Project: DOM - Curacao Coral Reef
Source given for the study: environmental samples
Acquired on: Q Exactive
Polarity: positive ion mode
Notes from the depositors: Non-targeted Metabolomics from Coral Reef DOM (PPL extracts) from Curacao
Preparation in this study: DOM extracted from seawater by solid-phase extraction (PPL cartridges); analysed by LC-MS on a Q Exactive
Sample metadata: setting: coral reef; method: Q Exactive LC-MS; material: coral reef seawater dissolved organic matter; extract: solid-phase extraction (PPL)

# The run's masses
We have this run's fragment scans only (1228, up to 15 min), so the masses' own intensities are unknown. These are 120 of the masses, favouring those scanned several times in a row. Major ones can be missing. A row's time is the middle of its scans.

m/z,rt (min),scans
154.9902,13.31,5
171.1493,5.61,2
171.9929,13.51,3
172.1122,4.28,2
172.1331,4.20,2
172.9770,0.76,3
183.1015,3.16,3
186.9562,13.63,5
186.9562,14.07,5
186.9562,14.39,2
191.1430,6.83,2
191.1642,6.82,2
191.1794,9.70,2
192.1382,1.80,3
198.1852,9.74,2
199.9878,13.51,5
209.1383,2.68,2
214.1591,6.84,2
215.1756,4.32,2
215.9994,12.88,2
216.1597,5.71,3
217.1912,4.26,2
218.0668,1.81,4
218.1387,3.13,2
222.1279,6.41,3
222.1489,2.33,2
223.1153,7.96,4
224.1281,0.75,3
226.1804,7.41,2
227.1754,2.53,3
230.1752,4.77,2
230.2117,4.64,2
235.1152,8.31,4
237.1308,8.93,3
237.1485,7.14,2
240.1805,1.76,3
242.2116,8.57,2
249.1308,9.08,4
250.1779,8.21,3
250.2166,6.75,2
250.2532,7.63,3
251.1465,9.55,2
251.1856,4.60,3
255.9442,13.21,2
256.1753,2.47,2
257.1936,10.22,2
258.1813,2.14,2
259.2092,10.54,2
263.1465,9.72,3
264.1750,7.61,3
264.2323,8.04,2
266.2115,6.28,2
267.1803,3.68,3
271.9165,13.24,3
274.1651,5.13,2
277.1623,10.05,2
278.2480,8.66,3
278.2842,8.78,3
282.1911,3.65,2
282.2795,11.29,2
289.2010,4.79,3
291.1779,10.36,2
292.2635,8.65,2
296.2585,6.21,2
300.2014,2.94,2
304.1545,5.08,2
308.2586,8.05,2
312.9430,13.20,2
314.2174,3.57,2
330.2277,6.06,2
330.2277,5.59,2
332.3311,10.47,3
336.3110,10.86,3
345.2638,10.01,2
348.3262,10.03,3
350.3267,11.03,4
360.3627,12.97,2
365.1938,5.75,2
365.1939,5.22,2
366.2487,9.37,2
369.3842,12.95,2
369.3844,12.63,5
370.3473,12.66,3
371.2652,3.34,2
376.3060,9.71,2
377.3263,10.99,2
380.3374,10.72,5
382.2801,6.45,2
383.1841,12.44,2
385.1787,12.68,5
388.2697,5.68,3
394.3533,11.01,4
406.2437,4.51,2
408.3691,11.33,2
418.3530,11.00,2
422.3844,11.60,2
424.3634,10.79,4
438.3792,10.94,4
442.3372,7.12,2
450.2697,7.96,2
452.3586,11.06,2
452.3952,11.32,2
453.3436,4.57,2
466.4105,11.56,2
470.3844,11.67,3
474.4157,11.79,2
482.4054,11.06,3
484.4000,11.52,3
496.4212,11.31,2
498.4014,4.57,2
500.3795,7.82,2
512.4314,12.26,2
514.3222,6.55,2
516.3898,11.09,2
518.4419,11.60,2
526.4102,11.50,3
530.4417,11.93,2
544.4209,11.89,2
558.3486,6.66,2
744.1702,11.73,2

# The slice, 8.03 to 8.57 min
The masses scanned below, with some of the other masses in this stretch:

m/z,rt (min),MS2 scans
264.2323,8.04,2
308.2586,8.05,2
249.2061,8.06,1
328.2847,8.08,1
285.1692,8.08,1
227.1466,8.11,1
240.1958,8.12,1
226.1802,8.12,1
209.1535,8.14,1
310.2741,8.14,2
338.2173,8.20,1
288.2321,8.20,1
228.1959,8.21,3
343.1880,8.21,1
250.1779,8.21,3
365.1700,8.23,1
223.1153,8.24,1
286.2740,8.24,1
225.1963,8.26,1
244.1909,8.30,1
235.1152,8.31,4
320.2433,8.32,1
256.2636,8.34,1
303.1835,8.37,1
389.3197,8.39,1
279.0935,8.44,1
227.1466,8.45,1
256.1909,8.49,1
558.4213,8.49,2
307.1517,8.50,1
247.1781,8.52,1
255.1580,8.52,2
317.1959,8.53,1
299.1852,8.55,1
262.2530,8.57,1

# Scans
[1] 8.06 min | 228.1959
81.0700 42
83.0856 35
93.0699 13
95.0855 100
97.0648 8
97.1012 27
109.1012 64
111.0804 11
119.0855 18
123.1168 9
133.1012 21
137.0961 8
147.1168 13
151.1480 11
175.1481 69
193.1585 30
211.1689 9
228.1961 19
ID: The ion is C13H26NO2+. Likely class: Fatty Acyls.
Peaks:
  228.1961: precursor
  211.1689: C13H23O2+ loss of NH3
  193.1585: C13H21O+ loss of H2O + NH3
  175.1481: C13H19+ loss of 2 H2O + NH3
  151.1480: C11H19+ loss of C2H7NO2
  147.1168: C11H15+
  133.1012: C10H13+
  123.1168: C9H15+ loss of C4H11NO2
  119.0855: C9H11+
  111.0804: C7H11O+ loss of C6H15NO
  109.1012: C8H13+ loss of C5H13NO2
  97.1012: C7H13+ loss of C6H13NO2
  97.0648: C6H9O+ loss of C7H17NO
  95.0855: C7H11+ loss of C6H15NO2
  93.0699: C7H9+
  83.0856: C6H11+ loss of C7H15NO2
  81.0700: C6H9+ loss of C7H17NO2

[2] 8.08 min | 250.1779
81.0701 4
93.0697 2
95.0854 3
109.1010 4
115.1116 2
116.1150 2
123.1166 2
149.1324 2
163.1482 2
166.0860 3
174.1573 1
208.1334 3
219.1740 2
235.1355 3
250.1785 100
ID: [M+Na]+ of C13H25NO2; a weak lead is 13-aminotridec-8-enoic acid, NCCCCC=CCCCCCCC(=O)O or something close to it. Likely class: Fatty Acyls. This ion alone may not settle the call.
Peaks:
  250.1785: precursor
  163.1482: C12H19+
  149.1324: C11H17+
  123.1166: C9H15+ loss of C4H10NNaO2
  115.1116: C7H15O+ loss of C6H10NNaO
  109.1010: C8H13+ loss of C5H12NNaO2
  95.0854: C7H11+ loss of C6H14NNaO2
  93.0697: C7H9+
  81.0701: C6H9+ loss of C7H16NNaO2

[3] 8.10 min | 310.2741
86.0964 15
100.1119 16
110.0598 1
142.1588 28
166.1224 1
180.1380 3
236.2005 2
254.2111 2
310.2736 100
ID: The ion is C19H36NO2+.
Peaks:
  310.2736: precursor
  254.2111: C15H28NO2+ loss of C4H8
  236.2005: C15H26NO+ loss of C4H10O
  180.1380: C11H18NO+ loss of C8H18O
  142.1588: C9H20N+ loss of C10H16O2
  100.1119: C6H14N+
  86.0964: C5H12N+

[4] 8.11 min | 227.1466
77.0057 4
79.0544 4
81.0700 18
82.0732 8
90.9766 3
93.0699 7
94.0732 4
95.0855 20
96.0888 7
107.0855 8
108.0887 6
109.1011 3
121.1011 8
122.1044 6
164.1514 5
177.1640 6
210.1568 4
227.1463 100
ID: Ion formula probably C13H23OS+.
Peaks:
  227.1463: precursor
  177.1640: C13H21+ loss of H2OS
  121.1011: C9H13+ loss of C4H10OS
  109.1011: C8H13+ loss of C5H10OS
  107.0855: C8H11+ loss of C5H12OS
  95.0855: C7H11+ loss of C6H12OS
  93.0699: C7H9+ loss of C6H14OS
  81.0700: C6H9+ loss of C7H14OS
  79.0544: C6H7+ loss of C7H16OS
  77.0057: C2H5OS+ loss of C11H18

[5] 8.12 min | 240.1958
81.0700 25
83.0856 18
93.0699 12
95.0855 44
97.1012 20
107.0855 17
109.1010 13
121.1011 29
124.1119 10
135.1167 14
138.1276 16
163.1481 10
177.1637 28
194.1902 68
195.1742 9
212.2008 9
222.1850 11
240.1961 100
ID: The ion is C14H26NO2+.
Ranked candidates:
  14-amino-14-oxotetradecanoic acid, NC(=O)CCCCCCCCCCCCC(=O)O as [M+H-H2O]+ (in silico): 0.11
  azacyclopentadecane-2,15-dione, O=C1CCCCCCCCCCCCC(=O)N1 as [M+H]+: 0.09
  13-cyanotridecanoic acid, N#CCCCCCCCCCCCCC(=O)O as [M+H]+: 0.05
  other: 0.75
Peaks:
  240.1961: precursor
  222.1850: C14H24NO+ loss of H2O
  212.2008: C13H26NO+ loss of CO
  195.1742: C13H23O+ loss of CH3NO
  194.1902: C13H24N+ loss of CH2O2
  177.1637: C13H21+ loss of CH5NO2
  163.1481: C12H19+ loss of C2H7NO2
  138.1276: C9H16N+ loss of C5H10O2
  135.1167: C10H15+ loss of C4H11NO2
  124.1119: C8H14N+ loss of C6H12O2
  121.1011: C9H13+ loss of C5H13NO2
  109.1010: C8H13+ loss of C6H13NO2
  107.0855: C8H11+ loss of C6H15NO2
  97.1012: C7H13+ loss of C7H13NO2
  95.0855: C7H11+ loss of C7H15NO2
  93.0699: C7H9+ loss of C7H17NO2
  83.0856: C6H11+ loss of C8H15NO2
  81.0700: C6H9+ loss of C8H17NO2

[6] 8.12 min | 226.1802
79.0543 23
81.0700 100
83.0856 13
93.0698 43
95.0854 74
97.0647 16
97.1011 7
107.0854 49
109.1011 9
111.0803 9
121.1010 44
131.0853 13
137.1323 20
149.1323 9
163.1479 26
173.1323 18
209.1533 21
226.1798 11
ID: The ion is C13H24NO2+.
Peaks:
  226.1798: precursor
  209.1533: C13H21O2+ loss of NH3
  173.1323: C13H17+ loss of 2 H2O + NH3
  163.1479: C12H19+ loss of CH5NO2
  149.1323: C11H17+ loss of C2H7NO2
  137.1323: C10H17+ loss of C3H7NO2
  131.0853: C10H11+
  121.1010: C9H13+ loss of C4H11NO2
  111.0803: C7H11O+ loss of C6H13NO
  109.1011: C8H13+ loss of C5H11NO2
  107.0854: C8H11+ loss of C5H13NO2
  97.1011: C7H13+ loss of C6H11NO2
  97.0647: C6H9O+ loss of C7H15NO
  95.0854: C7H11+ loss of C6H13NO2
  93.0698: C7H9+ loss of C6H15NO2
  83.0856: C6H11+ loss of C7H13NO2
  81.0700: C6H9+ loss of C7H15NO2
  79.0543: C6H7+ loss of C7H17NO2

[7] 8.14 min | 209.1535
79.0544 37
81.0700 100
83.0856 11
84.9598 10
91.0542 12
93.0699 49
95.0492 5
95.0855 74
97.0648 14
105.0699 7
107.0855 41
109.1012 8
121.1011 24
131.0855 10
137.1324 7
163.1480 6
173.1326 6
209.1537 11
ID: The ion is C13H21O2+.
Peaks:
  209.1537: precursor
  173.1326: C13H17+ loss of 2 H2O
  163.1480: C12H19+ loss of CH2O2
  137.1324: C10H17+ loss of C3H4O2
  131.0855: C10H11+
  121.1011: C9H13+ loss of C4H8O2
  109.1012: C8H13+ loss of C5H8O2
  107.0855: C8H11+ loss of C5H10O2
  105.0699: C8H9+ loss of C5H12O2
  97.0648: C6H9O+ loss of C7H12O
  95.0855: C7H11+ loss of C6H10O2
  95.0492: C6H7O+ loss of C7H14O
  93.0699: C7H9+ loss of C6H12O2
  91.0542: C7H7+ loss of C6H14O2
  83.0856: C6H11+ loss of C7H10O2
  81.0700: C6H9+ loss of C7H12O2
  79.0544: C6H7+ loss of C7H14O2

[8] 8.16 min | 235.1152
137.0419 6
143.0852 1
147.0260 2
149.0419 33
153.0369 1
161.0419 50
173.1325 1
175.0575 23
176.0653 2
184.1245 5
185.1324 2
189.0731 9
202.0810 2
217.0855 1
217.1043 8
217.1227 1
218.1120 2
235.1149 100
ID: The ion is C14H19OS+.
Peaks:
  235.1149: precursor
  217.1043: C14H17S+ loss of H2O
  189.0731: C12H13S+ loss of C2H6O
  185.1324: C14H17+ loss of H2OS
  184.1245: C14H16+•
  175.0575: C11H11S+ loss of C3H8O
  161.0419: C10H9S+ loss of C4H10O
  149.0419: C9H9S+ loss of C5H10O
  147.0260: C9H7S+ loss of C5H12O
  137.0419: C8H9S+ loss of C6H10O

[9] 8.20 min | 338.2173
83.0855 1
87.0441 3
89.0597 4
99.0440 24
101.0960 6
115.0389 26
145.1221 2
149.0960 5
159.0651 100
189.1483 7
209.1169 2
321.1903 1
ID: Likely formula C15H28O7 ([M+NH4]+, ion C15H32NO7+).
Ranked candidates for C15H28O7 [M+NH4]+:
  CCCCOCCOCCOCCOC(=O)CCCC(=O)O (in silico): 0.07
  CCCCOCCOCCOCCOC(=O)C(C)OC(C)=O (in silico): 0.04
  other: 0.89
Peaks:
  189.1483: C10H21O3+ loss of C5H11NO4
  159.0651: C7H11O4+
  149.0960: C10H13O+
  115.0389: C5H7O3+
  101.0960: C6H13O+
  99.0440: C5H7O2+
  89.0597: C4H9O2+

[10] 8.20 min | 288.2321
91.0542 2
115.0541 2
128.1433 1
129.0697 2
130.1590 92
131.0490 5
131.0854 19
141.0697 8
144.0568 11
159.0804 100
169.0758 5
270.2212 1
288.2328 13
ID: The ion is C19H30NO+.
Peaks:
  288.2328: precursor
  159.0804: C11H11O+ loss of C8H19N
  144.0568: C10H8O+•
  141.0697: C11H9+
  131.0854: C10H11+ loss of C9H19NO
  131.0490: C9H7O+ loss of C10H23N
  130.1590: C8H20N+ loss of C11H10O

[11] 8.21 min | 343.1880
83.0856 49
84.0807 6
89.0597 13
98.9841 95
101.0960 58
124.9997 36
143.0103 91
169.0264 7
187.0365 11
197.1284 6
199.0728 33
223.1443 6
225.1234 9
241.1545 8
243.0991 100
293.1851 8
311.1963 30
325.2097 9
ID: Tentatively bis(2-butoxyethyl) 2-hydroxyethyl phosphate, CCCCOCCOP(=O)(OCCO)OCCOCCCC (C14H31O7P, [M+H]+). Likely class: Organic phosphoric acids and derivatives.
Ranked candidates for C14H31O7P [M+H]+:
  bis(2-butoxyethyl) 2-hydroxyethyl phosphate, CCCCOCCOP(=O)(OCCO)OCCOCCCC: 0.62
  CCCCOCCOCCOP(=O)(O)OCCOCCCC (in silico): 0.05
  other: 0.33
Peaks:
  243.0991: C8H20O6P+ loss of C6H12O
  199.0728: C6H16O5P+ loss of C8H16O2
  187.0365: C4H12O6P+ loss of C10H20O
  169.0264: C4H10O5P+ loss of C10H22O2
  143.0103: C2H8O5P+
  124.9997: C2H6O4P+
  101.0960: C6H13O+
  98.9841: H4O4P+
  89.0597: C4H9O2+
  83.0856: C6H11+

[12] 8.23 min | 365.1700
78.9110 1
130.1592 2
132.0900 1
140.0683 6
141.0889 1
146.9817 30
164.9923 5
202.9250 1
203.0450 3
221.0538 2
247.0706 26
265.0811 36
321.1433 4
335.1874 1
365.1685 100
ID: Comes out with scan 11, and the two masses fit one molecule, C14H31O7P, as [M+H]+ there and [M+Na]+ here. [M+Na]+ of C14H31O7P, probably bis(2-butoxyethyl) 2-hydroxyethyl phosphate, CCCCOCCOP(=O)(OCCO)OCCOCCCC. Likely class: Organic phosphoric acids and derivatives.
Ranked candidates for C14H31O7P [M+Na]+:
  bis(2-butoxyethyl) 2-hydroxyethyl phosphate, CCCCOCCOP(=O)(OCCO)OCCOCCCC: 0.74
  other: 0.26
Peaks:
  365.1685: precursor
  321.1433: C12H27NaO6P+ loss of C2H4O
  265.0811: C8H19NaO6P+ loss of C6H12O
  247.0706: C8H17NaO5P+ loss of C6H14O2
  203.0450: C6H13NaO4P+ loss of C8H18O3
  164.9923: C2H7NaO5P+
  146.9817: C2H5NaO4P+
  141.0889: C6H14NaO2+

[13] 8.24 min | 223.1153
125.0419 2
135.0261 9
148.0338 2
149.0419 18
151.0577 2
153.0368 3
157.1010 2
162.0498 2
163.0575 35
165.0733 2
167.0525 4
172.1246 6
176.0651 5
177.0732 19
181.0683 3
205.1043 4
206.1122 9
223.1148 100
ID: The ion is C13H19OS+.
Peaks:
  223.1148: precursor
  206.1122: C13H18S+•
  205.1043: C13H17S+ loss of H2O
  181.0683: C10H13OS+ loss of C3H6
  177.0732: C11H13S+ loss of C2H6O
  176.0651: C11H12S+•
  172.1246: C13H16+•
  167.0525: C9H11OS+ loss of C4H8
  165.0733: C10H13S+ loss of C3H6O
  163.0575: C10H11S+ loss of C3H8O
  157.1010: C12H13+
  153.0368: C8H9OS+ loss of C5H10
  151.0577: C9H11S+ loss of C4H8O
  149.0419: C9H9S+ loss of C4H10O
  135.0261: C8H7S+ loss of C5H12O
  125.0419: C7H9S+ loss of C6H10O

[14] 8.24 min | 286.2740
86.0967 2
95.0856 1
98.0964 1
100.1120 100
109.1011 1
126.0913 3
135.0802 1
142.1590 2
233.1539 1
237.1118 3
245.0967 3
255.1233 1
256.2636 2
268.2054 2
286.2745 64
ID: The ion is C17H36NO2+.
Ranked candidates for C17H35NO2 [M+H]+:
  6-aminohexyl undecanoate, CCCCCCCCCCC(=O)OCCCCCCN: 0.06
  3-methyl-2-(undecylamino)pentanoic acid, CCCCCCCCCCCNC(C(=O)O)C(C)CC: 0.04
  other: 0.90
Peaks:
  286.2745: precursor
  100.1120: C6H14N+ loss of C11H22O2

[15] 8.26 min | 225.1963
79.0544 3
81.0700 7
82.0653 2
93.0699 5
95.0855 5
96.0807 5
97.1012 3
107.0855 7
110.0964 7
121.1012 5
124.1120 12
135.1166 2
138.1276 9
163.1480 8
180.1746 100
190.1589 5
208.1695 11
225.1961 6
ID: Likely formula C13H24N2O ([M+H]+, ion C13H25N2O+).
Peaks:
  225.1961: precursor
  208.1695: C13H22NO+ loss of NH3
  190.1589: C13H20N+ loss of H2O + NH3
  180.1746: C12H22N+ loss of CH3NO
  163.1480: C12H19+ loss of CH6N2O
  138.1276: C9H16N+ loss of C4H9NO
  124.1120: C8H14N+ loss of C5H11NO
  121.1012: C9H13+ loss of C4H12N2O
  110.0964: C7H12N+ loss of C6H13NO
  107.0855: C8H11+ loss of C5H14N2O
  96.0807: C6H10N+ loss of C7H15NO
  95.0855: C7H11+ loss of C6H14N2O
  93.0699: C7H9+ loss of C6H16N2O
  81.0700: C6H9+ loss of C7H16N2O

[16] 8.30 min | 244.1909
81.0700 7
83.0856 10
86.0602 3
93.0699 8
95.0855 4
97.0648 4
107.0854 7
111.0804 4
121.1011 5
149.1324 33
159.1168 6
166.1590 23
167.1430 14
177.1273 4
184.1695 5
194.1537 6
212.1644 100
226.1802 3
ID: Likely formula C13H25NO3 ([M+H]+, ion C13H26NO3+). Likely class: Fatty Acyls.
Peaks:
  212.1644: C12H22NO2+ loss of CH4O
  194.1537: C12H20NO+
  184.1695: C11H22NO+ loss of C2H4O2
  177.1273: C12H17O+
  167.1430: C11H19O+ loss of C2H7NO2
  166.1590: C11H20N+ loss of C2H6O3
  159.1168: C12H15+
  149.1324: C11H17+
  121.1011: C9H13+
  111.0804: C7H11O+ loss of C6H15NO2
  107.0854: C8H11+
  97.0648: C6H9O+ loss of C7H17NO2
  95.0855: C7H11+ loss of C6H15NO3
  93.0699: C7H9+
  83.0856: C6H11+ loss of C7H15NO3
  81.0700: C6H9+ loss of C7H17NO3

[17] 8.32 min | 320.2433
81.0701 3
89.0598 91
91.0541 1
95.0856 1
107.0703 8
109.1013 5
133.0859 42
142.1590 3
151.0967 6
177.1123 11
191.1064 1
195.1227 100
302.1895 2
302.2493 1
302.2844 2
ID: Ion formula probably C16H34NO5+.
Peaks:
  195.1227: C8H19O5+ loss of C8H15N
  177.1123: C8H17O4+ loss of C8H17NO
  151.0967: C6H15O4+ loss of C10H19NO
  133.0859: C6H13O3+ loss of C10H21NO2
  109.1013: C8H13+
  107.0703: C4H11O3+
  89.0598: C4H9O2+

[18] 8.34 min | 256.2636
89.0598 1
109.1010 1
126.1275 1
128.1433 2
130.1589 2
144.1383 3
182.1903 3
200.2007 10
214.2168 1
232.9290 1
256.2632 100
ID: Likely formula C16H33NO ([M+H]+, ion C16H34NO+).
Ranked candidates for C16H33NO [M+H]+:
  N,N-dibutyloctanamide, CCCCCCCC(=O)N(CCCC)CCCC: 0.19
  other: 0.81
Peaks:
  256.2632: precursor
  214.2168: C13H28NO+ loss of C3H6
  200.2007: C12H26NO+ loss of C4H8
  182.1903: C12H24N+ loss of C4H10O
  144.1383: C8H18NO+ loss of C8H16
  130.1589: C8H20N+ loss of C8H14O
  128.1433: C8H18N+ loss of C8H16O
  126.1275: C8H16N+ loss of C8H18O
  109.1010: C8H13+

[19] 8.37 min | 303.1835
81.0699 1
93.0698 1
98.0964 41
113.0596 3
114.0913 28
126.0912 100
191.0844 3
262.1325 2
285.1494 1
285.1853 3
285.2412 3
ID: Low-mass fragments fit 126.0912 C7H12NO+, 114.0913 C6H12NO+, 98.0964 C6H12N+.

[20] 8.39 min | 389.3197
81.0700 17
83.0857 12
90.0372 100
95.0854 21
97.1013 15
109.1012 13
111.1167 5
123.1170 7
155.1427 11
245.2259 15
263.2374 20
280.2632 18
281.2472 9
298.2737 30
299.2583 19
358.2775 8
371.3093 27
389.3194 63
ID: Neutral losses: H2O to 371.3093. Low-mass fragments fit 155.1427 C10H19O+, 123.1170 C9H15+, 111.1167 C8H15+, 109.1012 C8H13+, 97.1013 C7H13+, 95.0854 C7H11+, 83.0857 C6H11+, 81.0700 C6H9+. Ranked ion formulas (unconfirmed): C21H45N2O2S+ 0.31.

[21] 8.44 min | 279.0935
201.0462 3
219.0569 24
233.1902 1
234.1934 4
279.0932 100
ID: Ion formula probably C18H16OP+. This scan alone may not settle the call.

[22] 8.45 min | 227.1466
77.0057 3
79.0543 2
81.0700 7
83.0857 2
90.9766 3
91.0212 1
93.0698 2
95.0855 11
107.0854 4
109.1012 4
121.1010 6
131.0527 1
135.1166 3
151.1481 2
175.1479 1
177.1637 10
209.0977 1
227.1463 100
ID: The ion is C13H23OS+.
Peaks:
  227.1463: precursor
  177.1637: C13H21+ loss of H2OS
  175.1479: C13H19+
  151.1481: C11H19+ loss of C2H4OS
  135.1166: C10H15+ loss of C3H8OS
  131.0527: C6H11OS+ loss of C7H12
  121.1010: C9H13+ loss of C4H10OS
  109.1012: C8H13+ loss of C5H10OS
  107.0854: C8H11+ loss of C5H12OS
  95.0855: C7H11+ loss of C6H12OS
  93.0698: C7H9+ loss of C6H14OS
  91.0212: C3H7OS+ loss of C10H16
  83.0857: C6H11+ loss of C7H12OS
  81.0700: C6H9+ loss of C7H14OS
  79.0543: C6H7+ loss of C7H16OS
  77.0057: C2H5OS+ loss of C11H18

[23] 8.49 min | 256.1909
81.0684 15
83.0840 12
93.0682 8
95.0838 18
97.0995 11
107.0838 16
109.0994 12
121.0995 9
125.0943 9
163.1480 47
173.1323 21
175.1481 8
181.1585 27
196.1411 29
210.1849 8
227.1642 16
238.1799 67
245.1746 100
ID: Ion formula probably C14H26NO3+. This ion alone may not settle the call.

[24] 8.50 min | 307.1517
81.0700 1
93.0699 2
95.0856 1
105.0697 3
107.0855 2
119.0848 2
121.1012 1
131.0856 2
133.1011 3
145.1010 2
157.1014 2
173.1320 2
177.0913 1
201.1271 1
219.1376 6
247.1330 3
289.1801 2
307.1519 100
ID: Ion formula probably C15H24NaO5+.
Peaks:
  307.1519: precursor
  247.1330: C15H19O3+
  219.1376: C14H19O2+
  201.1271: C14H17O+
  177.0913: C11H13O2+
  173.1320: C13H17+
  157.1014: C12H13+
  145.1010: C11H13+
  133.1011: C10H13+ loss of C5H11NaO5
  131.0856: C10H11+
  121.1012: C9H13+ loss of C6H11NaO5
  119.0848: C9H11+ loss of C6H13NaO5
  107.0855: C8H11+
  105.0697: C8H9+
  95.0856: C7H11+
  93.0699: C7H9+
  81.0700: C6H9+

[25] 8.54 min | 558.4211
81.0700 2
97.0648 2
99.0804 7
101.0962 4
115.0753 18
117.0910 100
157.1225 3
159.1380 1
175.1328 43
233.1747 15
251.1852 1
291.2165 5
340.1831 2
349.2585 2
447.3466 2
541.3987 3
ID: Tentatively PPG (9), CC(O)COC(C)COC(C)COC(C)COC(C)COC(C)COC(C)COC(C)COC(C)CO (C27H56O10, [M+NH4]+). Likely class: Organooxygen compounds.
Ranked candidates for C27H56O10 [M+NH4]+:
  PPG (9), CC(O)COC(C)COC(C)COC(C)COC(C)COC(C)COC(C)COC(C)COC(C)CO: 0.67
  other: 0.33
Peaks:
  291.2165: C15H31O5+
  233.1747: C12H25O4+
  175.1328: C9H19O3+
  117.0910: C6H13O2+
  115.0753: C6H11O2+
  101.0962: C6H13O+
  99.0804: C6H11O+

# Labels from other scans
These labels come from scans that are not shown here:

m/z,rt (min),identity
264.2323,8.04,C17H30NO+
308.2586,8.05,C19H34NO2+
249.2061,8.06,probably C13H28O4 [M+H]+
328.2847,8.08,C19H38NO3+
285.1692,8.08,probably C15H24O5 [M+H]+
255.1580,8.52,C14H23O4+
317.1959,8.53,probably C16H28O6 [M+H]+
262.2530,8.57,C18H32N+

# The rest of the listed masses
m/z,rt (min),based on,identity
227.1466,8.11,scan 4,tentatively C13H23OS+
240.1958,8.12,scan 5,C14H26NO2+
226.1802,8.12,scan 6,C13H24NO2+
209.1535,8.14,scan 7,C13H21O2+
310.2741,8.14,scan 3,C19H36NO2+
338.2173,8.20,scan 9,probably C15H28O7 [M+NH4]+
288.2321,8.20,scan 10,C19H30NO+
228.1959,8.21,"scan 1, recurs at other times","C13H26NO2+ (perhaps background, or a peak's tail)"
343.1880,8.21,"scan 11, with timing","probably [M+H]+ of the molecule that gives 365.1700 (likely bis(2-butoxyethyl) 2-hydroxyethyl phosphate), usually a lab contaminant"
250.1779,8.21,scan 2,"tentatively 13-aminotridec-8-enoic acid or an isomer, C13H25NO2 [M+Na]+"
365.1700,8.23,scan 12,"likely bis(2-butoxyethyl) 2-hydroxyethyl phosphate, C14H31O7P [M+Na]+, usually a lab contaminant"
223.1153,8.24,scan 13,C13H19OS+
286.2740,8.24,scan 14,C17H36NO2+
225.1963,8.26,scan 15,probably C13H24N2O [M+H]+
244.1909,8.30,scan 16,probably C13H25NO3 [M+H]+
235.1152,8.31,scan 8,C14H19OS+
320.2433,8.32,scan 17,tentatively C16H34NO5+
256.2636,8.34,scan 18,probably C16H33NO [M+H]+
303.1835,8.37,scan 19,no label
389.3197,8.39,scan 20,no label
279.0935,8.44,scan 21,tentatively C18H16OP+
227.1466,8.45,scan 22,C13H23OS+
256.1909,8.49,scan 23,tentatively C14H26NO3+
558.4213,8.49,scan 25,"tentatively PPG (9), C27H56O10 [M+NH4]+, usually a lab contaminant"
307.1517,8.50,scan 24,tentatively C15H24NaO5+
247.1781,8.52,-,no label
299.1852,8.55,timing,probably [M+H-H2O]+ of the molecule that gives 317.1959 (C16H28O6)

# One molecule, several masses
- At 8.23 min, 2 masses probably come from one molecule, likely bis(2-butoxyethyl) 2-hydroxyethyl phosphate (C14H31O7P), usually a lab contaminant: 365.1700 [M+Na]+ and 343.1880 [M+H]+.
- At 8.53 min, 2 masses probably come from one molecule, C16H28O6: 317.1959 [M+H]+ and 299.1852 [M+H-H2O]+.